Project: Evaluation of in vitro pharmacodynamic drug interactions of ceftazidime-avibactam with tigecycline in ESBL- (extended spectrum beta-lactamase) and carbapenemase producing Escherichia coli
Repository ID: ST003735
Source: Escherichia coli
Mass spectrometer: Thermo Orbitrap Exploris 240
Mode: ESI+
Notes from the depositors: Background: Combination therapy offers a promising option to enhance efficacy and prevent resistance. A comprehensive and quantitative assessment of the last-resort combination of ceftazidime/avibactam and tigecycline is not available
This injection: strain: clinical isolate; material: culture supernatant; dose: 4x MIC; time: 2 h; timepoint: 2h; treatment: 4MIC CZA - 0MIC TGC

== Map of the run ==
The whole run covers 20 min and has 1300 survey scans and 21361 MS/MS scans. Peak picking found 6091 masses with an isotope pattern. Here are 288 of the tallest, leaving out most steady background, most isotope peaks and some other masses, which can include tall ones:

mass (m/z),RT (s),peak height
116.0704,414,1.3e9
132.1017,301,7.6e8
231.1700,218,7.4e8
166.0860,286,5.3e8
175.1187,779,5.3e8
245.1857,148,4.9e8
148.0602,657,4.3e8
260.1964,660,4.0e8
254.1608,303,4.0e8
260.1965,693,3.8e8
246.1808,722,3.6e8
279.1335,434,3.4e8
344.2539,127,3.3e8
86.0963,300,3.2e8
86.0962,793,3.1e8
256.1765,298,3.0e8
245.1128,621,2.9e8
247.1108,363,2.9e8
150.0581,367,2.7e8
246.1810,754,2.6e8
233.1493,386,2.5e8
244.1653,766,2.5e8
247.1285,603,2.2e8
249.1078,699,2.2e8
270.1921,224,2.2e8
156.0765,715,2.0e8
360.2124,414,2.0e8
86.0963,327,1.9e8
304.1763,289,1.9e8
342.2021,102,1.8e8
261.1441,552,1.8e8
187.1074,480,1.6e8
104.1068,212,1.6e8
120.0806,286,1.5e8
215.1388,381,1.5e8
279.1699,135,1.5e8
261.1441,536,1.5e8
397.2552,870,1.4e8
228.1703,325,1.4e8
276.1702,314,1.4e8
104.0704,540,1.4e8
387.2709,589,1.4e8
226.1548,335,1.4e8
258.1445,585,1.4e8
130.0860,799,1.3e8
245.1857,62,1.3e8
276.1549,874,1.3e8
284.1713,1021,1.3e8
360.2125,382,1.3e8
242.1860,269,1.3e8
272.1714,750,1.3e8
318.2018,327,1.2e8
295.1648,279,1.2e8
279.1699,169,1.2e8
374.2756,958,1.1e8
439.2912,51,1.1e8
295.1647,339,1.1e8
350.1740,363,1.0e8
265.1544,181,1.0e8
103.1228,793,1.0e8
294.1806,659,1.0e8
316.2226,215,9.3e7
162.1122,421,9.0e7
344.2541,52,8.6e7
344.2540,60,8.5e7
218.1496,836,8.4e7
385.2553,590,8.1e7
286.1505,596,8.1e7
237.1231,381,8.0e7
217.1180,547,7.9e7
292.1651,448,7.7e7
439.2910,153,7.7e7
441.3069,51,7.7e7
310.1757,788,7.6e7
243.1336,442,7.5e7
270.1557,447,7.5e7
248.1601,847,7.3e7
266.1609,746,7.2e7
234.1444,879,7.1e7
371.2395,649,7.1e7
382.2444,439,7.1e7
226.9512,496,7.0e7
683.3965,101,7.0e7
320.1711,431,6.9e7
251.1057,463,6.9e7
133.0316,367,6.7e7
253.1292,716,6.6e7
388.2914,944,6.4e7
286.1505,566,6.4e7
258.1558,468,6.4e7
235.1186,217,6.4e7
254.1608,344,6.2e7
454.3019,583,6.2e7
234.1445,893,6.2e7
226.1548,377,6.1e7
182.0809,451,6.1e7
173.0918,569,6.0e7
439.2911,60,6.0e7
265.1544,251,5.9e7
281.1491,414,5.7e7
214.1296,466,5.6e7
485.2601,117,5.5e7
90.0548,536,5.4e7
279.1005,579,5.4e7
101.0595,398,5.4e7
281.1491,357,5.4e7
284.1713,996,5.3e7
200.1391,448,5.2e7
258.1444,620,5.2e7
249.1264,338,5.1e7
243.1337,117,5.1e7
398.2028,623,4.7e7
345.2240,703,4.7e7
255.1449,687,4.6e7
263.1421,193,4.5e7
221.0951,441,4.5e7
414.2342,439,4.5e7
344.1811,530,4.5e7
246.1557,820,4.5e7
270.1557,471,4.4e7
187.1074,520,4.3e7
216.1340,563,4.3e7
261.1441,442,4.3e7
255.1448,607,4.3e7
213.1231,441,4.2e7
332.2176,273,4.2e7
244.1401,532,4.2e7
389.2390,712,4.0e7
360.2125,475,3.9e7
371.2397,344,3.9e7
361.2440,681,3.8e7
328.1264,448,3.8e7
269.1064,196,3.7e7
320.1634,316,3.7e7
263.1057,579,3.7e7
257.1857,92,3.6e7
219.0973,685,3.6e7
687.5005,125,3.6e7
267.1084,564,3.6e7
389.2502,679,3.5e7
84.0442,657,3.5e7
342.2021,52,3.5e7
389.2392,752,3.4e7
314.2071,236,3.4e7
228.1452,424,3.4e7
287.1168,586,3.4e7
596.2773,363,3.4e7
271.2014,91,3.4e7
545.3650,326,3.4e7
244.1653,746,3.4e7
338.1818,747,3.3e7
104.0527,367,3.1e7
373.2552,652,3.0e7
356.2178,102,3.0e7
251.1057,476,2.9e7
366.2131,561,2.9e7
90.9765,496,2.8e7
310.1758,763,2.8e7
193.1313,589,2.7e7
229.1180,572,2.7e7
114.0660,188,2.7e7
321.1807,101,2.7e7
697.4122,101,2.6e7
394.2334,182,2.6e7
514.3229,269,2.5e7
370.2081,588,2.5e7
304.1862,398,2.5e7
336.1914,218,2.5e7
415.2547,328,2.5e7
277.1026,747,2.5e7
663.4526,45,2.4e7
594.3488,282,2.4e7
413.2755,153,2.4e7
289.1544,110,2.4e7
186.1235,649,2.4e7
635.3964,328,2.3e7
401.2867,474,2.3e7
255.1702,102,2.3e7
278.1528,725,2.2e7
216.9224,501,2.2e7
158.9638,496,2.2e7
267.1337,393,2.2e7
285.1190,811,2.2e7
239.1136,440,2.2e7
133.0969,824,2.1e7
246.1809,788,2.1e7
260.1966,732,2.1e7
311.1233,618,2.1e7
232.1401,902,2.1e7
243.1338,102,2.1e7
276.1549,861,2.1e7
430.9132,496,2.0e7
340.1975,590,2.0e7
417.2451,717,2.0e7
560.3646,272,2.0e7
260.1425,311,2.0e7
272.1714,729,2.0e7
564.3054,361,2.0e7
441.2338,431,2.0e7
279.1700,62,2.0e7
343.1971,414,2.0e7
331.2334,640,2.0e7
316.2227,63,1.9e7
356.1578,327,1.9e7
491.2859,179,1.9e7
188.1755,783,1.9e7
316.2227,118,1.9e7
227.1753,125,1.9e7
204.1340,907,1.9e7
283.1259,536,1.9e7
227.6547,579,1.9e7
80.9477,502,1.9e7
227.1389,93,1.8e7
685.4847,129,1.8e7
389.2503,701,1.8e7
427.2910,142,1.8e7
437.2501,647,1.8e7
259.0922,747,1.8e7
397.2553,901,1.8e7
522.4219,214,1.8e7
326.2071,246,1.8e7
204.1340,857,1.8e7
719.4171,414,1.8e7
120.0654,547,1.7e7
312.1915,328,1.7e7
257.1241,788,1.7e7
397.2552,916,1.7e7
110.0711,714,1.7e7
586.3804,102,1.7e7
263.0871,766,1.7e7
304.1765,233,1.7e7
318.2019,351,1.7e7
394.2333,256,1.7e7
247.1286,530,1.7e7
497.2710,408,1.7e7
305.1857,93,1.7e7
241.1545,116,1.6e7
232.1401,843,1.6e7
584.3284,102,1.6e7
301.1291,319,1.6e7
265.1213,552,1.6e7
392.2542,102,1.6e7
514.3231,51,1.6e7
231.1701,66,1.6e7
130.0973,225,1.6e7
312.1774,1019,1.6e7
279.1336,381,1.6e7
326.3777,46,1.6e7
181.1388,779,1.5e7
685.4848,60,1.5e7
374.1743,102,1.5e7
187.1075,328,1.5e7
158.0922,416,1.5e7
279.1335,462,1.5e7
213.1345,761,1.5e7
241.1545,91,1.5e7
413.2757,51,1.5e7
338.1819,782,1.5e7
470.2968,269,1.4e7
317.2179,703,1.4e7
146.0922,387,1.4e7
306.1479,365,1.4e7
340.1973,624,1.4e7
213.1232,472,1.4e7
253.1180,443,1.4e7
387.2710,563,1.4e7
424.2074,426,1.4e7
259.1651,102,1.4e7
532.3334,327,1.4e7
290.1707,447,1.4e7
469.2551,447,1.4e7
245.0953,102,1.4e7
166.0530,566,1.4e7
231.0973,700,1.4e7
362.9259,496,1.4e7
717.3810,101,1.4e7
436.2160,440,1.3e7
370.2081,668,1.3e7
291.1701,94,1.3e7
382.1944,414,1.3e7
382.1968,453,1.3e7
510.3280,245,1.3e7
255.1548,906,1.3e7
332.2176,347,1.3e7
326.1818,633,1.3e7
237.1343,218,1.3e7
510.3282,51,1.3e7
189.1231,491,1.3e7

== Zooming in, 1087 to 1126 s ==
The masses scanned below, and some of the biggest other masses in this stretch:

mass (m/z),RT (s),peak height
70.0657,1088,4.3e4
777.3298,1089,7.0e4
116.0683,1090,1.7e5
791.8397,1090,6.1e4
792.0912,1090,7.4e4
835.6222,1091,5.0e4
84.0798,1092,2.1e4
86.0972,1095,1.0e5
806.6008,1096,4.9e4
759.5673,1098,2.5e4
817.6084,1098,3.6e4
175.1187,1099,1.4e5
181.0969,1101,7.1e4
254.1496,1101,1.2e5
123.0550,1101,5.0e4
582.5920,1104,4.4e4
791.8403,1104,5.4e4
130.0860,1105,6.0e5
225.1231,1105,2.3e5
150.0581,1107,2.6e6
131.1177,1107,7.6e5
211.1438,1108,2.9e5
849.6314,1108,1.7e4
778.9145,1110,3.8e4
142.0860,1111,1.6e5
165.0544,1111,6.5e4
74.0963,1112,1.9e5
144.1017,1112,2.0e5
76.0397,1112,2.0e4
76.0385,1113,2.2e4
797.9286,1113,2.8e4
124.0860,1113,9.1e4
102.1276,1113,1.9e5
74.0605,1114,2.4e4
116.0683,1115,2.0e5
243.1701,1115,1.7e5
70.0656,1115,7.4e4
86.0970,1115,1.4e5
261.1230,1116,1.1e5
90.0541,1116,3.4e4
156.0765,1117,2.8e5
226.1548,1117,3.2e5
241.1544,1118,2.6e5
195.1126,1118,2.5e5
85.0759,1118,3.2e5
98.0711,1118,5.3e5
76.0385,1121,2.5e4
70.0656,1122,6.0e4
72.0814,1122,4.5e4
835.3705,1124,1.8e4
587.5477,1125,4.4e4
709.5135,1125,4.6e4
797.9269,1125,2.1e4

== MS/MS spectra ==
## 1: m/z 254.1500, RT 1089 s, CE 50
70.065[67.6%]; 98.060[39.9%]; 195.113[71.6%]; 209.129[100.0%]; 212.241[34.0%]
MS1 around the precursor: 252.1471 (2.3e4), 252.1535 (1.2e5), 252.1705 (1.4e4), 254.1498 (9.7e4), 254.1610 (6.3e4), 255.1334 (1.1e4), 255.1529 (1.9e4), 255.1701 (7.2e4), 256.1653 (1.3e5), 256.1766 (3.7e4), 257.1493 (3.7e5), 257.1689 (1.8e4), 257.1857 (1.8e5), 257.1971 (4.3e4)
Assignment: Tentative composition C12H20N3O3+. This scan alone may not settle the call.
Assigned peaks:
- 70.065 = C4H8N+
- 98.060 = C5H8NO+
- 195.113 = C10H15N2O2+ (C2H5NO lost)
- 209.129 = C11H17N2O2+ (CH3NO lost)

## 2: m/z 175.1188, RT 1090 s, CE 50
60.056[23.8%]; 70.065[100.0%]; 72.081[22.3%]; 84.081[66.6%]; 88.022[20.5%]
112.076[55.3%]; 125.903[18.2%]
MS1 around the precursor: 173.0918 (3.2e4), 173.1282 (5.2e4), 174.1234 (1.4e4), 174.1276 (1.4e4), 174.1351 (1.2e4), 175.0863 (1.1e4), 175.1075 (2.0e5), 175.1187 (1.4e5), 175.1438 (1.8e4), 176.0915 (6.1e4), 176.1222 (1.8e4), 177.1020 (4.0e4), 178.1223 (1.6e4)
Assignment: Likely Arginine, NC(N)=NCCCC(N)C(=O)O (C6H14N4O2, [M+H]+). The spectrum may be mixed.
Candidates for C6H14N4O2 [M+H]+, with the chance of each:
- Arginine, NC(N)=NCCCC(N)C(=O)O, p=0.74
- none of these, p=0.26
Assigned peaks:
- 70.065 = C4H8N+
- 72.081 = C4H10N+
- 84.081 = C5H10N+ (CH5N3O2 lost)

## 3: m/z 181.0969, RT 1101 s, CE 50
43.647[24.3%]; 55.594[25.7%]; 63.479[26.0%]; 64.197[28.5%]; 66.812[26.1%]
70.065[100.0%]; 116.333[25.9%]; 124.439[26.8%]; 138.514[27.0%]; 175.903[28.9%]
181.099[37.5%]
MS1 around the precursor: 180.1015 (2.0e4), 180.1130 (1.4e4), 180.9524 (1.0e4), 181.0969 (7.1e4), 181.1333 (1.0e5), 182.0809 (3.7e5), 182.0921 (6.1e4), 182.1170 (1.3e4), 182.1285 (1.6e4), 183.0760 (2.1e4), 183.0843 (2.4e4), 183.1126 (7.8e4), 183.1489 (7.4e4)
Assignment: Ion formula C9H13N2O2+; adduct and structure open. This scan alone may not settle the call. Some main peaks are unassigned, so the spectrum may be mixed. The spectrum may be mixed.

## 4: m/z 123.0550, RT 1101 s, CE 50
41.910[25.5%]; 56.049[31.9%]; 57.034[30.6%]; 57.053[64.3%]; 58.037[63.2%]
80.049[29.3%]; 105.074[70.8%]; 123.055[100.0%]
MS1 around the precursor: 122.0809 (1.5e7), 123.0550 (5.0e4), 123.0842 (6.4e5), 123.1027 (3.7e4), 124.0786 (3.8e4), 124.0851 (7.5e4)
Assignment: Tentative composition C6H7N2O+. This scan alone may not settle the call. The spectrum may be mixed.

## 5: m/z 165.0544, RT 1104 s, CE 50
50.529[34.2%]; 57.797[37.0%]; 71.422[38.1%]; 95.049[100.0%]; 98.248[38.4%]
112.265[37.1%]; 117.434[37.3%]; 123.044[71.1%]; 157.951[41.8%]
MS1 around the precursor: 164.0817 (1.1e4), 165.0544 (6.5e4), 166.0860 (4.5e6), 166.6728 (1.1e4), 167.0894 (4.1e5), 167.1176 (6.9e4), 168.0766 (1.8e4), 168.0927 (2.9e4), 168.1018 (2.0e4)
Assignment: Ion formula C9H9O3+; adduct and structure open. Some main peaks are unassigned, so the spectrum may be mixed.

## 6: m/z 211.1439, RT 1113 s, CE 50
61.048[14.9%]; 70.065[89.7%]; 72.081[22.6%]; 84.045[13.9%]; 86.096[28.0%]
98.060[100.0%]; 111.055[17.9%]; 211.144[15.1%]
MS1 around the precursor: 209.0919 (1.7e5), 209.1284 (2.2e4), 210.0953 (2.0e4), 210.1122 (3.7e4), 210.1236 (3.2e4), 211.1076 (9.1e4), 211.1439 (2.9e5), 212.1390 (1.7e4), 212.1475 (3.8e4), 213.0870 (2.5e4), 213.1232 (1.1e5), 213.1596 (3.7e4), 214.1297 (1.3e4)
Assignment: Ion formula C11H19N2O2+; adduct and structure open. Likely class: Carboxylic acids and derivatives.
Assigned peaks:
- 70.065 = C4H8N+
- 72.081 = C4H10N+
- 84.045 = C4H6NO+
- 86.096 = C5H12N+
- 98.060 = C5H8NO+
- 111.055 = C5H7N2O+
- 211.144 = C11H19N2O2+ (precursor)

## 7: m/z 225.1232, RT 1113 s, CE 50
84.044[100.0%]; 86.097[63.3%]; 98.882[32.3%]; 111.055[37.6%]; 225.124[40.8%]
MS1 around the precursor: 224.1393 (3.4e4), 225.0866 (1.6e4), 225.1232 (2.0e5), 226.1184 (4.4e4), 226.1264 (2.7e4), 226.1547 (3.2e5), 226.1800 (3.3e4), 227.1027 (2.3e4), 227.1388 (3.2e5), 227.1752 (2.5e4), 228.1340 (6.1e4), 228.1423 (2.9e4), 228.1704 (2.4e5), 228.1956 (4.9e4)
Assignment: Ion formula C11H17N2O3+; adduct and structure open.
Candidates, with the chance of each:
- Pyroglutamylleucine, CC(C)CC(NC(=O)C1CCC(=O)N1)C(=O)O as [M+H-H2O]+, p=0.16
- 4-(piperidine-1-carbonyl)piperidine-2,6-dione, O=C1CC(C(=O)N2CCCCC2)CC(=O)N1 as [M+H]+, p=0.04
- 3-[2-hydroxy-2-(oxolan-3-yl)ethyl]-6-methylpyrimidin-4-one, Cc1cc(=O)n(CC(O)C2CCOC2)cn1 as [M+H]+, p=0.03
- none of these, p=0.77
Assigned peaks:
- 84.044 = C4H6NO+
- 86.097 = C5H12N+
- 111.055 = C5H7N2O+
- 225.124 = C11H17N2O3+ (precursor)

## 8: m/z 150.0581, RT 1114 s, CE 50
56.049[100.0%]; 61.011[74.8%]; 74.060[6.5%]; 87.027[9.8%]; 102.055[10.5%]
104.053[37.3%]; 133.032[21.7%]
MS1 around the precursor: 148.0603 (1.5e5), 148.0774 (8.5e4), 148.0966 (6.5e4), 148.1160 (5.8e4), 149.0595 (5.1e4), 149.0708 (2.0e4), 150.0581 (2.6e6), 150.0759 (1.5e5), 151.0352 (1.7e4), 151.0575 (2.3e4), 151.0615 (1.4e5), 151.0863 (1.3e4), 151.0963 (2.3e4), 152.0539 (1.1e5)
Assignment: C5H11NO2S, seen as [M+H]+. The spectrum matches Methionine, NC(CCSC)C(=O)O (MSI level 2).
Assigned peaks:
- 56.049 = C3H6N+ (C2H6O2S lost)
- 61.011 = C2H5S+ (C3H7NO2 lost)
- 74.060 = C3H8NO+ (C2H4OS lost)
- 87.027 = C4H7S+ (CH5NO2 lost)
- 102.055 = C4H8NO2+ (CH4S lost)
- 104.053 = C4H10NS+ (CH2O2 lost)
- 133.032 = C5H9O2S+ (NH3 lost)

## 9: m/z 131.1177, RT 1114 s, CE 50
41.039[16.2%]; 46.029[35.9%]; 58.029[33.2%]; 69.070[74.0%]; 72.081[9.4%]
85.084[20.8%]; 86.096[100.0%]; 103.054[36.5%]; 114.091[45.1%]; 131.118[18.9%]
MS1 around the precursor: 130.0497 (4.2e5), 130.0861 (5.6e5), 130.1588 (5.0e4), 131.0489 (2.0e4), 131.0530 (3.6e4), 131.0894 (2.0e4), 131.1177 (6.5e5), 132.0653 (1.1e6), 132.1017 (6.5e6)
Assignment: Likely formula C6H14N2O ([M+H]+, ion C6H15N2O+).
Candidates for C6H14N2O [M+H]+, with the chance of each:
- N-(5-aminopentyl)formamide, NCCCCCNC=O, p=0.45
- none of these, p=0.55
Assigned peaks:
- 41.039 = C3H5+ (C3H10N2O lost)
- 46.029 = CH4NO+ (C5H11N lost)
- 58.029 = C2H4NO+ (C4H11N lost)
- 69.070 = C5H9+ (CH6N2O lost)
- 72.081 = C4H10N+ (C2H5NO lost)
- 86.096 = C5H12N+ (CH3NO lost)
- 114.091 = C6H12NO+ (NH3 lost)
- 131.118 = C6H15N2O+ (precursor)

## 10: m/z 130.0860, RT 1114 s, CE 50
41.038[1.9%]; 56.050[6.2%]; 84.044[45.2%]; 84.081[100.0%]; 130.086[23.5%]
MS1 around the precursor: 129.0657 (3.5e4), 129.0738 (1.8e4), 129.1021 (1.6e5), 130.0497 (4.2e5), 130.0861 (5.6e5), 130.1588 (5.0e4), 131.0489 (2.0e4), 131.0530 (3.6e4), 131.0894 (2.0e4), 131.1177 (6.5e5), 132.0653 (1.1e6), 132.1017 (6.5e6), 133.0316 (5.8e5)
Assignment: Likely formula C6H11NO2 ([M+H]+, ion C6H12NO2+). Likely class: Carboxylic acids and derivatives.
Candidates for C6H11NO2 [M+H]+, with the chance of each:
- Pipecolic acid, O=C(O)C1CCCCN1, p=0.35
- none of these, p=0.65
Assigned peaks:
- 56.050 = C3H6N+ (C3H6O2 lost)
- 84.044 = C4H6NO+ (C2H6O lost)
- 84.081 = C5H10N+ (CH2O2 lost)
- 130.086 = C6H12NO2+ (precursor)

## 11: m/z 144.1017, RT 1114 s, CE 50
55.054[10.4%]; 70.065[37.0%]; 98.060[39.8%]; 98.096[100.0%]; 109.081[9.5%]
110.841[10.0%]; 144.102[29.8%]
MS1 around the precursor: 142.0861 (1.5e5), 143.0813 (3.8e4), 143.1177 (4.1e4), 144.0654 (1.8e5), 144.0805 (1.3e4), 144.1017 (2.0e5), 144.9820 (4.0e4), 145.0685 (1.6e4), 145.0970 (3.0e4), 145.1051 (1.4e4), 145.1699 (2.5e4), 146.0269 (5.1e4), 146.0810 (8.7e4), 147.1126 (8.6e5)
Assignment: Ion formula C7H14NO2+; adduct and structure open.
Assigned peaks:
- 55.054 = C4H7+ (C3H7NO2 lost)
- 70.065 = C4H8N+ (C3H6O2 lost)
- 98.060 = C5H8NO+ (C2H6O lost)
- 98.096 = C6H12N+ (CH2O2 lost)
- 144.102 = C7H14NO2+ (precursor)

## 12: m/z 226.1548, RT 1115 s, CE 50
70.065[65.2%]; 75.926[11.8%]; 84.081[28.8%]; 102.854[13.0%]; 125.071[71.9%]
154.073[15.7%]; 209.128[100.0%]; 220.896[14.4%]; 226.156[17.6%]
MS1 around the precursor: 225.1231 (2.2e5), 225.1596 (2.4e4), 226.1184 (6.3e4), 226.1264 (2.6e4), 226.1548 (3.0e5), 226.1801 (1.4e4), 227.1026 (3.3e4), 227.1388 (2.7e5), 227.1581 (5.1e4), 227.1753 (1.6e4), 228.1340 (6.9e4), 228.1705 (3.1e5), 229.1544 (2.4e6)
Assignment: Likely formula C11H19N3O2 ([M+H]+, ion C11H20N3O2+). Likely class: Carboxylic acids and derivatives.
Assigned peaks:
- 70.065 = C4H8N+
- 84.081 = C5H10N+
- 125.071 = C6H9N2O+
- 154.073 = C7H10N2O2+•
- 209.128 = C11H17N2O2+ (NH3 lost)
- 226.156 = C11H20N3O2+ (precursor)

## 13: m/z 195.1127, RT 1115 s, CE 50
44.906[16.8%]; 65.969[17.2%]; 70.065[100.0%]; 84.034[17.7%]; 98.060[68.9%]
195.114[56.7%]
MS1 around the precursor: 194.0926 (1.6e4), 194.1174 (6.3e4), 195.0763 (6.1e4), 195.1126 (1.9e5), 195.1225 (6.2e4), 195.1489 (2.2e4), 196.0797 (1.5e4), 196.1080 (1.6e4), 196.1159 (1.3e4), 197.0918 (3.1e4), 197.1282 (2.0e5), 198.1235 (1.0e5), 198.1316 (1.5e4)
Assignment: Ion formula C10H15N2O2+; adduct and structure open.
Assigned peaks:
- 70.065 = C4H8N+
- 98.060 = C5H8NO+ (C5H7NO lost)
- 195.114 = C10H15N2O2+ (precursor)

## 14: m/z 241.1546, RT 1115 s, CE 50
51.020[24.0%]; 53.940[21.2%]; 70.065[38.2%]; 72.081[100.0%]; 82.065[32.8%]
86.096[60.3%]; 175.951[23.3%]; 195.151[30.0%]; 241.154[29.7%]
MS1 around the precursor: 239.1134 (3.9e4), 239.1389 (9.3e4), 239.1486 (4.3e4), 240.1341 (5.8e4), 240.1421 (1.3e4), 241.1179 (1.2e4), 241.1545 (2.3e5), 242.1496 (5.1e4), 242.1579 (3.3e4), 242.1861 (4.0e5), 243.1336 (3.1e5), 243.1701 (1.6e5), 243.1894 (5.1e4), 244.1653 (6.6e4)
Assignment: Ion formula C12H21N2O3+; adduct and structure open. Likely class: Carboxylic acids and derivatives.
Assigned peaks:
- 70.065 = C4H8N+
- 72.081 = C4H10N+
- 82.065 = C5H8N+
- 86.096 = C5H12N+
- 241.154 = C12H21N2O3+ (precursor)

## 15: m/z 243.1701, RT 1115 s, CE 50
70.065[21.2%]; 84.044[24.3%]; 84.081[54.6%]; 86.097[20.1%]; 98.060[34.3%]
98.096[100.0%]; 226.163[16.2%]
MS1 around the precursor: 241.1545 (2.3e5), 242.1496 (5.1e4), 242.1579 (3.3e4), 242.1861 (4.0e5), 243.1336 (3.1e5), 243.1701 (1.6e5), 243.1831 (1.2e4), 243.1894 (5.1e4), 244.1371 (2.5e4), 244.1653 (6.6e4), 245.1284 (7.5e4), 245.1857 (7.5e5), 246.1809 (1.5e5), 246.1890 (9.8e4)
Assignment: Ion formula C12H23N2O3+; adduct and structure open.
Assigned peaks:
- 70.065 = C4H8N+
- 84.044 = C4H6NO+
- 84.081 = C5H10N+
- 86.097 = C5H12N+
- 98.060 = C5H8NO+
- 98.096 = C6H12N+

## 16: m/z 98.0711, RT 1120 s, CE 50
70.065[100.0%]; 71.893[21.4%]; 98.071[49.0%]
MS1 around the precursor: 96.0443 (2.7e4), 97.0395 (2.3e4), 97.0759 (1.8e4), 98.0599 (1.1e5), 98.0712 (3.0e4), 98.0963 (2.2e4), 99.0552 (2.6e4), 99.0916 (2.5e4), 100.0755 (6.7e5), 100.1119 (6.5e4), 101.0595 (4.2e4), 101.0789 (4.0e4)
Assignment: Ion formula C4H8N3+; adduct and structure open. This scan alone may not settle the call. The spectrum may be mixed.

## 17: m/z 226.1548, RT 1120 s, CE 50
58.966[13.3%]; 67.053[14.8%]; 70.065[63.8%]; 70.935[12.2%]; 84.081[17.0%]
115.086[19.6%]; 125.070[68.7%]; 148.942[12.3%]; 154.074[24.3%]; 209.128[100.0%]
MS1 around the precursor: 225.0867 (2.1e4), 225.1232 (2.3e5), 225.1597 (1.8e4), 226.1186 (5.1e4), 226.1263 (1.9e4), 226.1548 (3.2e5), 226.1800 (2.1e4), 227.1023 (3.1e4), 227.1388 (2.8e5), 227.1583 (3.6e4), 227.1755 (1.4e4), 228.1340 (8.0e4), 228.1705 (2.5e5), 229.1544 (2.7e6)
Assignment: Likely formula C11H19N3O2 ([M+H]+, ion C11H20N3O2+). Likely class: Carboxylic acids and derivatives.
Assigned peaks:
- 70.065 = C4H8N+
- 84.081 = C5H10N+
- 115.086 = C5H11N2O+
- 125.070 = C6H9N2O+
- 154.074 = C7H10N2O2+•
- 209.128 = C11H17N2O2+ (NH3 lost)

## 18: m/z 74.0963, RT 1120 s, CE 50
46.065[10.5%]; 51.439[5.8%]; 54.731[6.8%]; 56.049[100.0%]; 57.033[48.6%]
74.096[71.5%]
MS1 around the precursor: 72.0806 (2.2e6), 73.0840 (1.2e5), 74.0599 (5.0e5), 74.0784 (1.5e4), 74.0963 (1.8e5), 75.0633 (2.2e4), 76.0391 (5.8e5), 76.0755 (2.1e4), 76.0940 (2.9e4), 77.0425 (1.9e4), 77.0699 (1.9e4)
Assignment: Tentative composition C4H12N+. The spectrum may be mixed.

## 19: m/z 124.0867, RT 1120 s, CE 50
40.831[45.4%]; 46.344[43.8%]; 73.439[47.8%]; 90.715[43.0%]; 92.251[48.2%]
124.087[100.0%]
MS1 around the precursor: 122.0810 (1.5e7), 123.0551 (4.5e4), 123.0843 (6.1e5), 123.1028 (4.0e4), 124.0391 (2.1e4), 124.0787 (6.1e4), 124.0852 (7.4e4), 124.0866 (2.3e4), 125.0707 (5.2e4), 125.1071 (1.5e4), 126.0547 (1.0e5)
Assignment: Tentative composition C6H10N3+. Another ion of the same compound would help confirm this. Some main peaks are unassigned, so the spectrum may be mixed. The spectrum may be mixed.

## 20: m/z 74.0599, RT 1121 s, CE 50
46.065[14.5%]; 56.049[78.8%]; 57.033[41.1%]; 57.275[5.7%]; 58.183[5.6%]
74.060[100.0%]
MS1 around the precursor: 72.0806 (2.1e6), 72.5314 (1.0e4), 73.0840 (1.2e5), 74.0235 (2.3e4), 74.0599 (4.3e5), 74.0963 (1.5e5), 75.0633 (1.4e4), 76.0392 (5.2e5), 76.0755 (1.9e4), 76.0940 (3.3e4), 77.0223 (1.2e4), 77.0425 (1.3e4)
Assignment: Likely formula C3H7NO ([M+H]+, ion C3H8NO+).
Candidates for C3H7NO [M+H]+, with the chance of each:
- Aminoacetone, CC(=O)CN, p=0.39
- Propanamide, CCC(N)=O, p=0.09
- 2-aminoprop-2-en-1-ol, C=C(N)CO, p=0.03
- none of these, p=0.49
Assigned peaks:
- 46.065 = C2H8N+ (CO lost)
- 56.049 = C3H6N+ (H2O lost)
- 57.033 = C3H5O+ (NH3 lost)
- 74.060 = C3H8NO+ (precursor)

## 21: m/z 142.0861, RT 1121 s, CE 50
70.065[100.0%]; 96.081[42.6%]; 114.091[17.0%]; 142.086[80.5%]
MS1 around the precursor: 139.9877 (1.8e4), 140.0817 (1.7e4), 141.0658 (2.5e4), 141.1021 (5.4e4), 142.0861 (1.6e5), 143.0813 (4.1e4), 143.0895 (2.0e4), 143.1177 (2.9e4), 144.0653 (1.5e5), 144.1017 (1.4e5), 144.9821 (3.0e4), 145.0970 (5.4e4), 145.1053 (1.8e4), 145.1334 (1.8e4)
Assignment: Ion formula C7H12NO2+; adduct and structure open.
Candidates for C7H11NO2 [M+H]+, with the chance of each:
- CC1OC(=O)C2CCCN12, p=0.18
- none of these, p=0.82
Assigned peaks:
- 70.065 = C4H8N+ (C3H4O2 lost)
- 96.081 = C6H10N+ (CH2O2 lost)
- 114.091 = C6H12NO+ (CO lost)
- 142.086 = C7H12NO2+ (precursor)

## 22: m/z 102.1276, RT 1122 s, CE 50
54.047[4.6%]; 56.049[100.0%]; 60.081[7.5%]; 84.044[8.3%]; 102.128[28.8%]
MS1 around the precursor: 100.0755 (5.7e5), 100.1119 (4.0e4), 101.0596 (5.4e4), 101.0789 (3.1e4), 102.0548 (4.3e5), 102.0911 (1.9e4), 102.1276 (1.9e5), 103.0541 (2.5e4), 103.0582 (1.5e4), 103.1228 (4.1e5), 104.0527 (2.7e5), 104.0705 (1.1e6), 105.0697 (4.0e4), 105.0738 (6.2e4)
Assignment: Ion formula C6H16N+; adduct and structure open. The spectrum may be mixed.

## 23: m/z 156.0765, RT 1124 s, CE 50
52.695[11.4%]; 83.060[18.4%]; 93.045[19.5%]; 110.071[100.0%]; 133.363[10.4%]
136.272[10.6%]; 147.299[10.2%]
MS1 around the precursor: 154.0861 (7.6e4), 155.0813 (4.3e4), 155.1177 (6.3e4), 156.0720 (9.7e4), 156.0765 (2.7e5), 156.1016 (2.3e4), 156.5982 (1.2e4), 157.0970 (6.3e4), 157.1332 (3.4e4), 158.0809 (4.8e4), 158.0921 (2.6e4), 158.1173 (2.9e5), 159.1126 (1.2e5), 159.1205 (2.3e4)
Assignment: Likely histidine, NC(Cc1c[nH]cn1)C(=O)O (C6H9N3O2, [M+H]+).
Candidates for C6H9N3O2 [M+H]+, with the chance of each:
- histidine, NC(Cc1c[nH]cn1)C(=O)O, p=0.78
- none of these, p=0.22
Assigned peaks:
- 83.060 = C4H7N2+ (*Cc1c[nH]cn1)
- 93.045 = C5H5N2+ (CH5NO2 lost)
- 110.071 = C5H8N3+ histidine immonium

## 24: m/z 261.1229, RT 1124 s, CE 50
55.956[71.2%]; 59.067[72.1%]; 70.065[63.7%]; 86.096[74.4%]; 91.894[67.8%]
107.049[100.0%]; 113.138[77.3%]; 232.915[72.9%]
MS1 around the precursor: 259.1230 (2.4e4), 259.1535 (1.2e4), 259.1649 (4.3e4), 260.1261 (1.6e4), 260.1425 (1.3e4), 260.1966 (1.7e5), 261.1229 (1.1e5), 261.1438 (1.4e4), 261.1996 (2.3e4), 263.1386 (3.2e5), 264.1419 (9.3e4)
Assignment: [M+H]+ of C14H16N2O3; a weak lead is cyclo(tyrosyl-prolyl), O=C1NC(Cc2ccc(O)cc2)C(=O)N2CCCC12 or something close to it. Some main peaks are unassigned, so the spectrum may be mixed.

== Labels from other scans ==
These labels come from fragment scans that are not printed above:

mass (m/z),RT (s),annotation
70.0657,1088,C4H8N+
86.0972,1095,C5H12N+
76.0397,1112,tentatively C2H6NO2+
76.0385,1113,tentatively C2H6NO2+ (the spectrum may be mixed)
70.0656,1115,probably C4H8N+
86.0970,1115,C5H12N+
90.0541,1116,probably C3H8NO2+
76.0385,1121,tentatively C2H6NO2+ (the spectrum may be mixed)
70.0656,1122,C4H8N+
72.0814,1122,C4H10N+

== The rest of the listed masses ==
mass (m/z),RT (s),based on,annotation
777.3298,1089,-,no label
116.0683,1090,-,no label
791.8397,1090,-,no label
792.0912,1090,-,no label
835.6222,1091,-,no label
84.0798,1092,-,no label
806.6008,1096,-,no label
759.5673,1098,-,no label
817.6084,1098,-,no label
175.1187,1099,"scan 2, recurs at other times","likely Arginine, C6H14N4O2 [M+H]+ (the spectrum may be mixed) (perhaps background, or a peak's tail)"
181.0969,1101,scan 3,probably C9H13N2O2+ (the spectrum may be mixed)
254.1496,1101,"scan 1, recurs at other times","tentatively C12H20N3O3+ (perhaps background, or a peak's tail)"
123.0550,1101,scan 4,tentatively C6H7N2O+ (the spectrum may be mixed)
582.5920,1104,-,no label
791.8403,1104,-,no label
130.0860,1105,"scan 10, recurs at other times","probably C6H11NO2 [M+H]+ (perhaps background, or a peak's tail)"
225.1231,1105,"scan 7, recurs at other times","C11H17N2O3+ (perhaps background, or a peak's tail)"
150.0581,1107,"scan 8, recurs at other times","putatively Methionine, C5H11NO2S [M+H]+ (perhaps background, or a peak's tail)"
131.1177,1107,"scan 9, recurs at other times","probably C6H14N2O [M+H]+ (perhaps background, or a peak's tail)"
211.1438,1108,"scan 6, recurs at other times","C11H19N2O2+ (perhaps background, or a peak's tail)"
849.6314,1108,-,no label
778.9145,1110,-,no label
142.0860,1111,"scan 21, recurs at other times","C7H12NO2+ (perhaps background, or a peak's tail)"
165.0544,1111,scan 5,probably C9H9O3+ (the spectrum may be mixed)
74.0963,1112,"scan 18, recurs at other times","tentatively C4H12N+ (the spectrum may be mixed) (perhaps background, or a peak's tail)"
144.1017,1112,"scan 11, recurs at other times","C7H14NO2+ (perhaps background, or a peak's tail)"
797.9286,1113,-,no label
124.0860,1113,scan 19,tentatively C6H10N3+ (the spectrum may be mixed)
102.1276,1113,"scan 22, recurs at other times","probably C6H16N+ (the spectrum may be mixed) (perhaps background, or a peak's tail)"
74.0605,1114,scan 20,probably C3H7NO [M+H]+
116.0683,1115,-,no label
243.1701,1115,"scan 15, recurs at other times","C12H23N2O3+ (perhaps background, or a peak's tail)"
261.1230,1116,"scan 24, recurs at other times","tentatively cyclo(tyrosyl-prolyl) or an isomer, C14H16N2O3 [M+H]+ (the spectrum may be mixed) (perhaps background, or a peak's tail)"
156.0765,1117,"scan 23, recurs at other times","likely histidine, C6H9N3O2 [M+H]+ (perhaps background, or a peak's tail)"
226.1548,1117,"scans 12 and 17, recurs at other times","probably C11H19N3O2 [M+H]+ (perhaps background, or a peak's tail)"
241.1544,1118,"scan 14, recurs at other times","C12H21N2O3+ (perhaps background, or a peak's tail)"
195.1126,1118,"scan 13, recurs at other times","C10H15N2O2+ (perhaps background, or a peak's tail)"
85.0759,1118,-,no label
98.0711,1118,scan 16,probably C4H8N3+ (the spectrum may be mixed)
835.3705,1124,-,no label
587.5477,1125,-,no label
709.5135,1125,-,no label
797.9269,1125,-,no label